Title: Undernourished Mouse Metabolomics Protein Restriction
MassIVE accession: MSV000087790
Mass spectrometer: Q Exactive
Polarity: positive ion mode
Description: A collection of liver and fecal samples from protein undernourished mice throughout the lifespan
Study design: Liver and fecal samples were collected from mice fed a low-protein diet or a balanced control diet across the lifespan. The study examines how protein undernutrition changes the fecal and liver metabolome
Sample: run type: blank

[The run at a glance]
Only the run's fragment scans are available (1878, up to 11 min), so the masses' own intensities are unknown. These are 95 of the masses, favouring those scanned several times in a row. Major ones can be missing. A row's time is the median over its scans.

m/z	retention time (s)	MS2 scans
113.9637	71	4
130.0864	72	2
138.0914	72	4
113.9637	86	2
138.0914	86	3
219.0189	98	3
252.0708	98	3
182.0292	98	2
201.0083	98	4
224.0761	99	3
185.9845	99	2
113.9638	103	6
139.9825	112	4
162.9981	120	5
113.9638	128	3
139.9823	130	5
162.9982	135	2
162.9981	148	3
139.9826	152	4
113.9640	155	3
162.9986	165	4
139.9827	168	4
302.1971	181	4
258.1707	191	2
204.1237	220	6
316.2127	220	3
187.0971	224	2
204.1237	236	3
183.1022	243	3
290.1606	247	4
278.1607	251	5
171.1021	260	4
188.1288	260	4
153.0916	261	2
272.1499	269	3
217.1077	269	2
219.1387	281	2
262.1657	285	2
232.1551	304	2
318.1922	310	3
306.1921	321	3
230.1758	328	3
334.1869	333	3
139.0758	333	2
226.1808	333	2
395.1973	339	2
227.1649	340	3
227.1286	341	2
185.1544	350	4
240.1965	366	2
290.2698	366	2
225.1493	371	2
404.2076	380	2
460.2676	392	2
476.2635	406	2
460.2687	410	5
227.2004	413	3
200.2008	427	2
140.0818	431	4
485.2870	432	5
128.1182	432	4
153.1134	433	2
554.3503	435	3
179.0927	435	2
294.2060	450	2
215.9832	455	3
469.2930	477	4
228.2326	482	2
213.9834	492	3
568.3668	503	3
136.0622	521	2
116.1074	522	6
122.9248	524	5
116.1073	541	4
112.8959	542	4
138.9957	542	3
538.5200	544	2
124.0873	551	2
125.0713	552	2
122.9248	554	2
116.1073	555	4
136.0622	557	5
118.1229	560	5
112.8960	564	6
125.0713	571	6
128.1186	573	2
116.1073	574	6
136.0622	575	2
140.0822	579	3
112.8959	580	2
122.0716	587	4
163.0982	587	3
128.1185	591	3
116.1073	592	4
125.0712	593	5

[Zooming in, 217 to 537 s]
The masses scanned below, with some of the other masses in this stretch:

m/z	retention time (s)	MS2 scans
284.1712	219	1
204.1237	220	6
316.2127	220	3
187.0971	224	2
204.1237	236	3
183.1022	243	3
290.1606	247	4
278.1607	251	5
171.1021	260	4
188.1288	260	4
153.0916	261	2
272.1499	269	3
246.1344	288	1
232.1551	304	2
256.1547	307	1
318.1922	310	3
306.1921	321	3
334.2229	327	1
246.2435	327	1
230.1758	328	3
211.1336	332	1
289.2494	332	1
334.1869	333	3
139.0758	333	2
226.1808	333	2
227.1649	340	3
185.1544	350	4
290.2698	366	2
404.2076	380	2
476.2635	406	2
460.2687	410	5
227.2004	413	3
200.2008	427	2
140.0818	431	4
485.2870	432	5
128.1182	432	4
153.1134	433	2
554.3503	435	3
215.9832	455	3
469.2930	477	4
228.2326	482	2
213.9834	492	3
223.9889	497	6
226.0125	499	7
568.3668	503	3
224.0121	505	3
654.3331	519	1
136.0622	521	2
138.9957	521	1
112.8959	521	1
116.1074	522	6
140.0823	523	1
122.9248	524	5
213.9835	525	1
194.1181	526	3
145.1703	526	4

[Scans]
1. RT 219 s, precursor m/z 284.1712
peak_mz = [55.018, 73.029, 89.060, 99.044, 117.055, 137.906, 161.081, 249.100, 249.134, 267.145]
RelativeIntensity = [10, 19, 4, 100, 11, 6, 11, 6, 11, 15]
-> Ion C11H26NO7+, likely [M+NH4]+ of C11H22O7; structure open. Estimated probability 1.00.
Assigned peaks: 55.018 C3H3O+; 73.029 C3H5O2+; 89.060 C4H9O2+; 99.044 C5H7O2+; 117.055 C5H9O3+; 249.134 C11H21O6+ (loss of H2O + NH3); 267.145 C11H23O7+ (loss of NH3)
Chance of each structure for C11H22O7 [M+NH4]+: O=C(O)CCOCCOCCOCCOCCO (in silico), p=10%; O=C(CCOCCOCCOCCO)OCCO (in silico), p=5%; not listed, p=85%

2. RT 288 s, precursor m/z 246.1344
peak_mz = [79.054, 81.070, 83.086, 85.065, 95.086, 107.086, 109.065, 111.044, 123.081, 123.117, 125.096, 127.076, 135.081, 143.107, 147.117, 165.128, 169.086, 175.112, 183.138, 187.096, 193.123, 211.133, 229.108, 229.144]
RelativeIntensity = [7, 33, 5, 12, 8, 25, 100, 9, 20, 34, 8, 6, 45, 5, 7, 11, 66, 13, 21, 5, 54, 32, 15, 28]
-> Ion C11H20NO5+, likely [M+NH4]+ of C11H16O5; structure open. Estimated probability 0.97.
Assigned peaks: 79.054 C6H7+; 81.070 C6H9+; 83.086 C6H11+; 85.065 C5H9O+; 95.086 C7H11+; 107.086 C8H11+; 109.065 C7H9O+; 111.044 C6H7O2+; 123.081 C8H11O+; 123.117 C9H15+; 125.096 C8H13O+; 127.076 C7H11O2+; 135.081 C9H11O+; 143.107 C8H15O2+; 169.086 C9H13O3+ (loss of C2H7NO2); 187.096 C9H15O4+ (loss of C2H5NO); 229.108 C11H17O5+ (loss of NH3)

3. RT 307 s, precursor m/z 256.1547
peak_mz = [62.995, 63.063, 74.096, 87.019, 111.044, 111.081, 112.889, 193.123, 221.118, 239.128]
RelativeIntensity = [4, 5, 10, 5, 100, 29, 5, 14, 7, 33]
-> Composition C13H22NO4+; not identified further. Estimated probability 1.00.
Assigned peaks: 111.044 C6H7O2+; 111.081 C7H11O+; 193.123 C12H17O2+ (loss of CH5NO2); 221.118 C13H17O3+ (loss of H2O + NH3); 239.128 C13H19O4+ (loss of NH3)

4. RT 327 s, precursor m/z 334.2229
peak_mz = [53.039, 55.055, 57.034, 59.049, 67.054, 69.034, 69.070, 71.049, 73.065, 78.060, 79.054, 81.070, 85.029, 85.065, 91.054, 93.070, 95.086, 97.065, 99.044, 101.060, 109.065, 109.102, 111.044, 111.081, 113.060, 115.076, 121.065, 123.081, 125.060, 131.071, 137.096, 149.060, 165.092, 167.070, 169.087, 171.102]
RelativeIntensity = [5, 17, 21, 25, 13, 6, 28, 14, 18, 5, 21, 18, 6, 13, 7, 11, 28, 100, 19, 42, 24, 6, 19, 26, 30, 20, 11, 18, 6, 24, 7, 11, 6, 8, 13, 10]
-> Ion C16H32NO6+, likely [M+NH4]+ of C16H28O6; structure open. Estimated probability 0.92.
Assigned peaks: 53.039 C4H5+; 55.055 C4H7+; 57.034 C3H5O+; 59.049 C3H7O+; 67.054 C5H7+; 69.034 C4H5O+; 69.070 C5H9+; 71.049 C4H7O+; 73.065 C4H9O+; 79.054 C6H7+; 81.070 C6H9+; 85.029 C4H5O2+; 85.065 C5H9O+; 91.054 C7H7+; 93.070 C7H9+; 95.086 C7H11+; 97.065 C6H9O+; 99.044 C5H7O2+; 101.060 C5H9O2+; 109.065 C7H9O+; 109.102 C8H13+; 111.044 C6H7O2+; 111.081 C7H11O+; 113.060 C6H9O2+; 115.076 C6H11O2+; 121.065 C8H9O+; 123.081 C8H11O+; 125.060 C7H9O2+; 131.071 C6H11O3+; 137.096 C9H13O+; 149.060 C9H9O2+; 165.092 C10H13O2+; 167.070 C9H11O3+; 169.087 C9H13O3+; 171.102 C9H15O3+

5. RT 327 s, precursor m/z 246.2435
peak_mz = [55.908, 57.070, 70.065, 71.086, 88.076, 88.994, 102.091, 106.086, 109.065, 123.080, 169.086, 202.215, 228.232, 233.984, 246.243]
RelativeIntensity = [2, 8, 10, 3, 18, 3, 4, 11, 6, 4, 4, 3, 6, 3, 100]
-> Composition C14H32NO2+; not identified further. Estimated probability 1.00.
Assigned peaks: 57.070 C4H9+; 71.086 C5H11+; 228.232 C14H30NO+ (loss of H2O); 246.243 precursor

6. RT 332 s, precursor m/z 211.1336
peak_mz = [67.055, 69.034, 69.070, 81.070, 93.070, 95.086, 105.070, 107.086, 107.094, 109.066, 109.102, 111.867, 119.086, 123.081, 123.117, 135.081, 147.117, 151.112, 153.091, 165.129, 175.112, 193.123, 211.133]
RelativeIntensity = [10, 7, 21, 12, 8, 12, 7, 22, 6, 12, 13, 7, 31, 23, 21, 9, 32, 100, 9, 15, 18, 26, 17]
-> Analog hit: Methyl jasmonate | CCC=CCC1C(=O)CCC1CC(=O)OC | [M+H]+ | delta -14.0157 | -CH2. Formula C12H18O3, [M+H]+. Reads as one CH2 fewer (demethylated form or lower homolog). The scaffold is a hypothesis.
Assigned peaks: 67.055 C5H7+; 69.034 C4H5O+; 69.070 C5H9+; 81.070 C6H9+; 93.070 C7H9+; 95.086 C7H11+; 105.070 C8H9+; 107.086 C8H11+; 109.066 C7H9O+; 109.102 C8H13+; 119.086 C9H11+ (loss of C3H8O3); 123.081 C8H11O+ (loss of C4H8O2); 123.117 C9H15+ (loss of C3H4O3); 135.081 C9H11O+ (loss of C3H8O2); 147.117 C11H15+ (loss of CH2O2 + H2O); 151.112 C10H15O+ (loss of C2H4O2); 165.129 C11H17O+ (loss of CH2O2); 175.112 C12H15O+ (loss of 2 H2O); 193.123 C12H17O2+ (loss of H2O); 211.133 precursor

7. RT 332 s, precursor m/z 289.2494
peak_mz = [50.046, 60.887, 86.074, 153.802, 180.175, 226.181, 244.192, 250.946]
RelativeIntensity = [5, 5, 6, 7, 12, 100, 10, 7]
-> Composition C15H33N2O3+; not identified further. Estimated probability 0.99.
Assigned peaks: 180.175 C12H22N+; 226.181 C13H24NO2+; 244.192 C13H26NO3+ (loss of C2H7N)

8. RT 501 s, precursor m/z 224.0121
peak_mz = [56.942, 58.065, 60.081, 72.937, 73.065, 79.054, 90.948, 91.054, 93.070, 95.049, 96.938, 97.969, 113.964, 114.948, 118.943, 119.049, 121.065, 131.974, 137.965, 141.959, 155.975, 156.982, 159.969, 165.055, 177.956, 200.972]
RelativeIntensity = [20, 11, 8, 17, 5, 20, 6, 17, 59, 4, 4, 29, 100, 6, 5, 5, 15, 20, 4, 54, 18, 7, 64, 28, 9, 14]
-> Reads as inorganic or metal-containing ion. Estimated probability 0.80.

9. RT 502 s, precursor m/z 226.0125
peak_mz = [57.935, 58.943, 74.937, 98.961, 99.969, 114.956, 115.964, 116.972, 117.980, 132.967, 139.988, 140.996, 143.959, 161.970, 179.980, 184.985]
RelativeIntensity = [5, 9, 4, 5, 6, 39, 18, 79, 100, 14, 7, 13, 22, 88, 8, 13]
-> Reads as inorganic or metal-containing ion. Estimated probability 0.80.

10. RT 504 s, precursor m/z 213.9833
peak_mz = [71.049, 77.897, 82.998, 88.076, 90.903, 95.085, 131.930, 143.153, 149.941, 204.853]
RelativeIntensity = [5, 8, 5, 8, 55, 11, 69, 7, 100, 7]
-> Reads as inorganic or metal-containing ion. This scan alone may not settle the call. Estimated probability 0.78.

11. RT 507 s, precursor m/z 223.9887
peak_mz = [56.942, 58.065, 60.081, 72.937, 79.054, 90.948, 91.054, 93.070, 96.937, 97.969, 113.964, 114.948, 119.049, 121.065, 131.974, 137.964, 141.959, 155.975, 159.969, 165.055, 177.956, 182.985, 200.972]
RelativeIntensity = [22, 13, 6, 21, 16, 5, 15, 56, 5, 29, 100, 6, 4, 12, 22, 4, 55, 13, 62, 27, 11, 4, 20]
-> Reads as inorganic or metal-containing ion. Estimated probability 0.80.

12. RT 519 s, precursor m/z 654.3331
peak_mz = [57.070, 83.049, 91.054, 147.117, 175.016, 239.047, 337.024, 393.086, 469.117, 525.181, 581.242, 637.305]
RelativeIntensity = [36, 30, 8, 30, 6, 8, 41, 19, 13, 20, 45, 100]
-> Tentatively CC(C)(C)c1ccc(OP2(=O)OCC3(CO2)COP(=O)(Oc2ccc(C(C)(C)C)cc2C(C)(C)C)OC3)c(C(C)(C)C)c1 (C33H50O8P2, [M+NH4]+). Estimated probability 0.51.
Assigned peaks: 57.070 C4H9+; 83.049 C5H7O+; 91.054 C7H7+; 147.117 C11H15+; 175.016 C6H8O4P+; 239.047 C11H12O4P+; 337.024 C11H15O8P2+; 393.086 C15H23O8P2+; 469.117 C21H27O8P2+; 525.181 C25H35O8P2+; 581.242 C29H43O8P2+ (loss of C4H11N); 637.305 C33H51O8P2+ (loss of NH3)
Chance of each structure for C33H50O8P2 [M+NH4]+: CC(C)(C)c1ccc(OP2(=O)OCC3(CO2)COP(=O)(Oc2ccc(C(C)(C)C)cc2C(C)(C)C)OC3)c(C(C)(C)C)c1, p=51%; not listed, p=49%

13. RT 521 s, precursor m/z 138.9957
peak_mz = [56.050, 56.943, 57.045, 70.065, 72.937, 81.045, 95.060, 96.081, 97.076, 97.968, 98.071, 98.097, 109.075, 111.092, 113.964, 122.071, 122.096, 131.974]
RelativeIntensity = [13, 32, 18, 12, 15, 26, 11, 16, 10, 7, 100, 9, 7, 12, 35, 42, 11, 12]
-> Likely iron adduct ion: FeC4H7N2+. This scan alone may not settle the call. Estimated probability 0.88.

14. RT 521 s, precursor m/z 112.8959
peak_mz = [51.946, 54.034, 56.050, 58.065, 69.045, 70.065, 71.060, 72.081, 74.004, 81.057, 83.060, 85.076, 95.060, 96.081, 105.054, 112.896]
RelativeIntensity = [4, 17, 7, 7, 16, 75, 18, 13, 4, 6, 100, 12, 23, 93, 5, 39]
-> No annotation.

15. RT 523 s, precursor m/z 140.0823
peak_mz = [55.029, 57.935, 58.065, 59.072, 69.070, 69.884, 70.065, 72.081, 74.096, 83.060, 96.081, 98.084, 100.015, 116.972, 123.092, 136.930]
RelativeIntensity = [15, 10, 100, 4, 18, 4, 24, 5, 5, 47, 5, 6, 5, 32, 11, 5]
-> Ion C6H10N3O+, likely [M+H]+ of C6H9N3O; structure open. Estimated probability 0.72.
Assigned peaks: 55.029 C2H3N2+ (loss of C4H7NO); 58.065 C3H8N+ (loss of C3H2N2O); 69.070 C5H9+ (loss of CHN3O); 70.065 C4H8N+ (loss of C2H2N2O); 72.081 C4H10N+ (loss of C2N2O); 83.060 C4H7N2+ (loss of C2H3NO)

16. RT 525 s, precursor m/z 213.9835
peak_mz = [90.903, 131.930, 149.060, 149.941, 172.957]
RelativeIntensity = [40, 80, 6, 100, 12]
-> Reads as inorganic or metal-containing ion. Estimated probability 0.80.

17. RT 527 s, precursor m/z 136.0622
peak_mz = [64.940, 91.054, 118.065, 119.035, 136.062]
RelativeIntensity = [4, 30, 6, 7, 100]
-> Ion formula probably C5H6N5+.

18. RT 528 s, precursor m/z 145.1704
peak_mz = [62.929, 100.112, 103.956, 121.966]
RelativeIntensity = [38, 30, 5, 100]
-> Ion C8H21N2+, likely [M+H]+ of C8H20N2; structure open. Much of the strong signal is not assigned to this ion.

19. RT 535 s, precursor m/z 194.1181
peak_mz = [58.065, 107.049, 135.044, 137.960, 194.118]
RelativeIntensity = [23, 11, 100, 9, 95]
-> [M]+ of C11H16NO2; a weak lead is (4-carboxyphenyl)methyl-trimethylazanium, C[N+](C)(C)Cc1ccc(C(=O)O)cc1 or something close to it. Estimated probability 0.52.
Assigned peaks: 58.065 C3H8N+; 107.049 C7H7O+ (loss of C4H9NO); 135.044 C8H7O2+ (loss of C3H9N); 194.118 precursor
Chance of each structure for C11H16NO2 [M]+: (4-carboxyphenyl)methyl-trimethylazanium, C[N+](C)(C)Cc1ccc(C(=O)O)cc1, p=35%; (3-carboxyphenyl)methyl-trimethylazanium, C[N+](C)(C)Cc1cccc(C(=O)O)c1, p=6%; not listed, p=59%

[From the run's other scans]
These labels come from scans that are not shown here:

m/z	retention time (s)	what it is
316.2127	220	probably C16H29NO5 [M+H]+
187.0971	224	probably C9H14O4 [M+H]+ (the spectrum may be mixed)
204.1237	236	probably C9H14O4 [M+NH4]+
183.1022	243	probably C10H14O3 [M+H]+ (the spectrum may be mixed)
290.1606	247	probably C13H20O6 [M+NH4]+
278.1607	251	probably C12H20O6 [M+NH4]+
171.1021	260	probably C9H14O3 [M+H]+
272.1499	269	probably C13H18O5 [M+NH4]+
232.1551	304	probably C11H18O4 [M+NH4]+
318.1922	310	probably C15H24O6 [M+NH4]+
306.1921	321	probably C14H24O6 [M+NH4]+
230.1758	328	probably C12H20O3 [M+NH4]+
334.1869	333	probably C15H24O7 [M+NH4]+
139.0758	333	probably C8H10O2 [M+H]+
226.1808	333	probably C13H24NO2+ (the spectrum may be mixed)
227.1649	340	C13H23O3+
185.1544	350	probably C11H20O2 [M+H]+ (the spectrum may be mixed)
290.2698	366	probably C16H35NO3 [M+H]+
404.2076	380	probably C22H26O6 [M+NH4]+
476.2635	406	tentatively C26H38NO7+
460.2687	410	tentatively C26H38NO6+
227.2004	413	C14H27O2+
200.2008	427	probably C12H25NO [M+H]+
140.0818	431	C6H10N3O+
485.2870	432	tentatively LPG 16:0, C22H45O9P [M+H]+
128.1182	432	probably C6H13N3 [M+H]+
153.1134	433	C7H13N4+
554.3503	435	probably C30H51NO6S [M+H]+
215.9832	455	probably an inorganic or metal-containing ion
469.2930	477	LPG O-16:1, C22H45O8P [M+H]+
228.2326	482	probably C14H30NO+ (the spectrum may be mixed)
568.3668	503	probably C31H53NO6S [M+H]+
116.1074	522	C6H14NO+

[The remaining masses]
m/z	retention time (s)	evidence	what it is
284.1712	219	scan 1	probably C11H22O7 [M+NH4]+
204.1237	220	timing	probably [M+NH4]+ of the molecule that gives 187.0971 (C9H14O4)
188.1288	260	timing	probably [M+NH4]+ of the molecule that gives 171.1021 (C9H14O3)
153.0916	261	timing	probably [M+H-H2O]+ of the molecule that gives 171.1021 (C9H14O3)
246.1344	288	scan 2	probably C11H16O5 [M+NH4]+
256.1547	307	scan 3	C13H22NO4+
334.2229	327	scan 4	probably C16H28O6 [M+NH4]+
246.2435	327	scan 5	C14H32NO2+
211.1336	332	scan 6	probably C12H18O3 [M+H]+
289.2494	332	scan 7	C15H33N2O3+
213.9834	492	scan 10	probably an inorganic or metal-containing ion
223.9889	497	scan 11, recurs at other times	probably an inorganic or metal-containing ion (perhaps background, or a peak's tail)
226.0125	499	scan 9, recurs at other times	probably an inorganic or metal-containing ion (perhaps background, or a peak's tail)
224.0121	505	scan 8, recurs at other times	probably an inorganic or metal-containing ion (perhaps background, or a peak's tail)
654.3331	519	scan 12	tentatively CC(C)(C)c1ccc(OP2(=O)OCC3(CO2)COP(=O)(Oc2ccc(C(C)(C)C)cc2C(C)(C)C)OC3)c(C(C)(C)C)c1, C33H50O8P2 [M+NH4]+, usually a lab contaminant
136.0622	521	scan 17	tentatively C5H6N5+
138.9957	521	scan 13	probably an iron adduct ion
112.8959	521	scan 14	unknown
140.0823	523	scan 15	probably C6H9N3O [M+H]+
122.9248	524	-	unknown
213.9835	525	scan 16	probably an inorganic or metal-containing ion
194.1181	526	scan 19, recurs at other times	tentatively (4-carboxyphenyl)methyl-trimethylazanium or an isomer, C11H16NO2 [M]+, usually a lab contaminant (perhaps background, or a peak's tail)
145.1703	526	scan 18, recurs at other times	probably C8H20N2 [M+H]+ (the spectrum may be mixed) (perhaps background, or a peak's tail)

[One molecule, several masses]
- At 224 s, 2 masses probably come from one molecule, C9H14O4: 187.0971 [M+H]+ and 204.1237 [M+NH4]+.
- At 260 s, 3 masses probably come from one molecule, C9H14O3: 171.1021 [M+H]+, 188.1288 [M+NH4]+ and 153.0916 [M+H-H2O]+.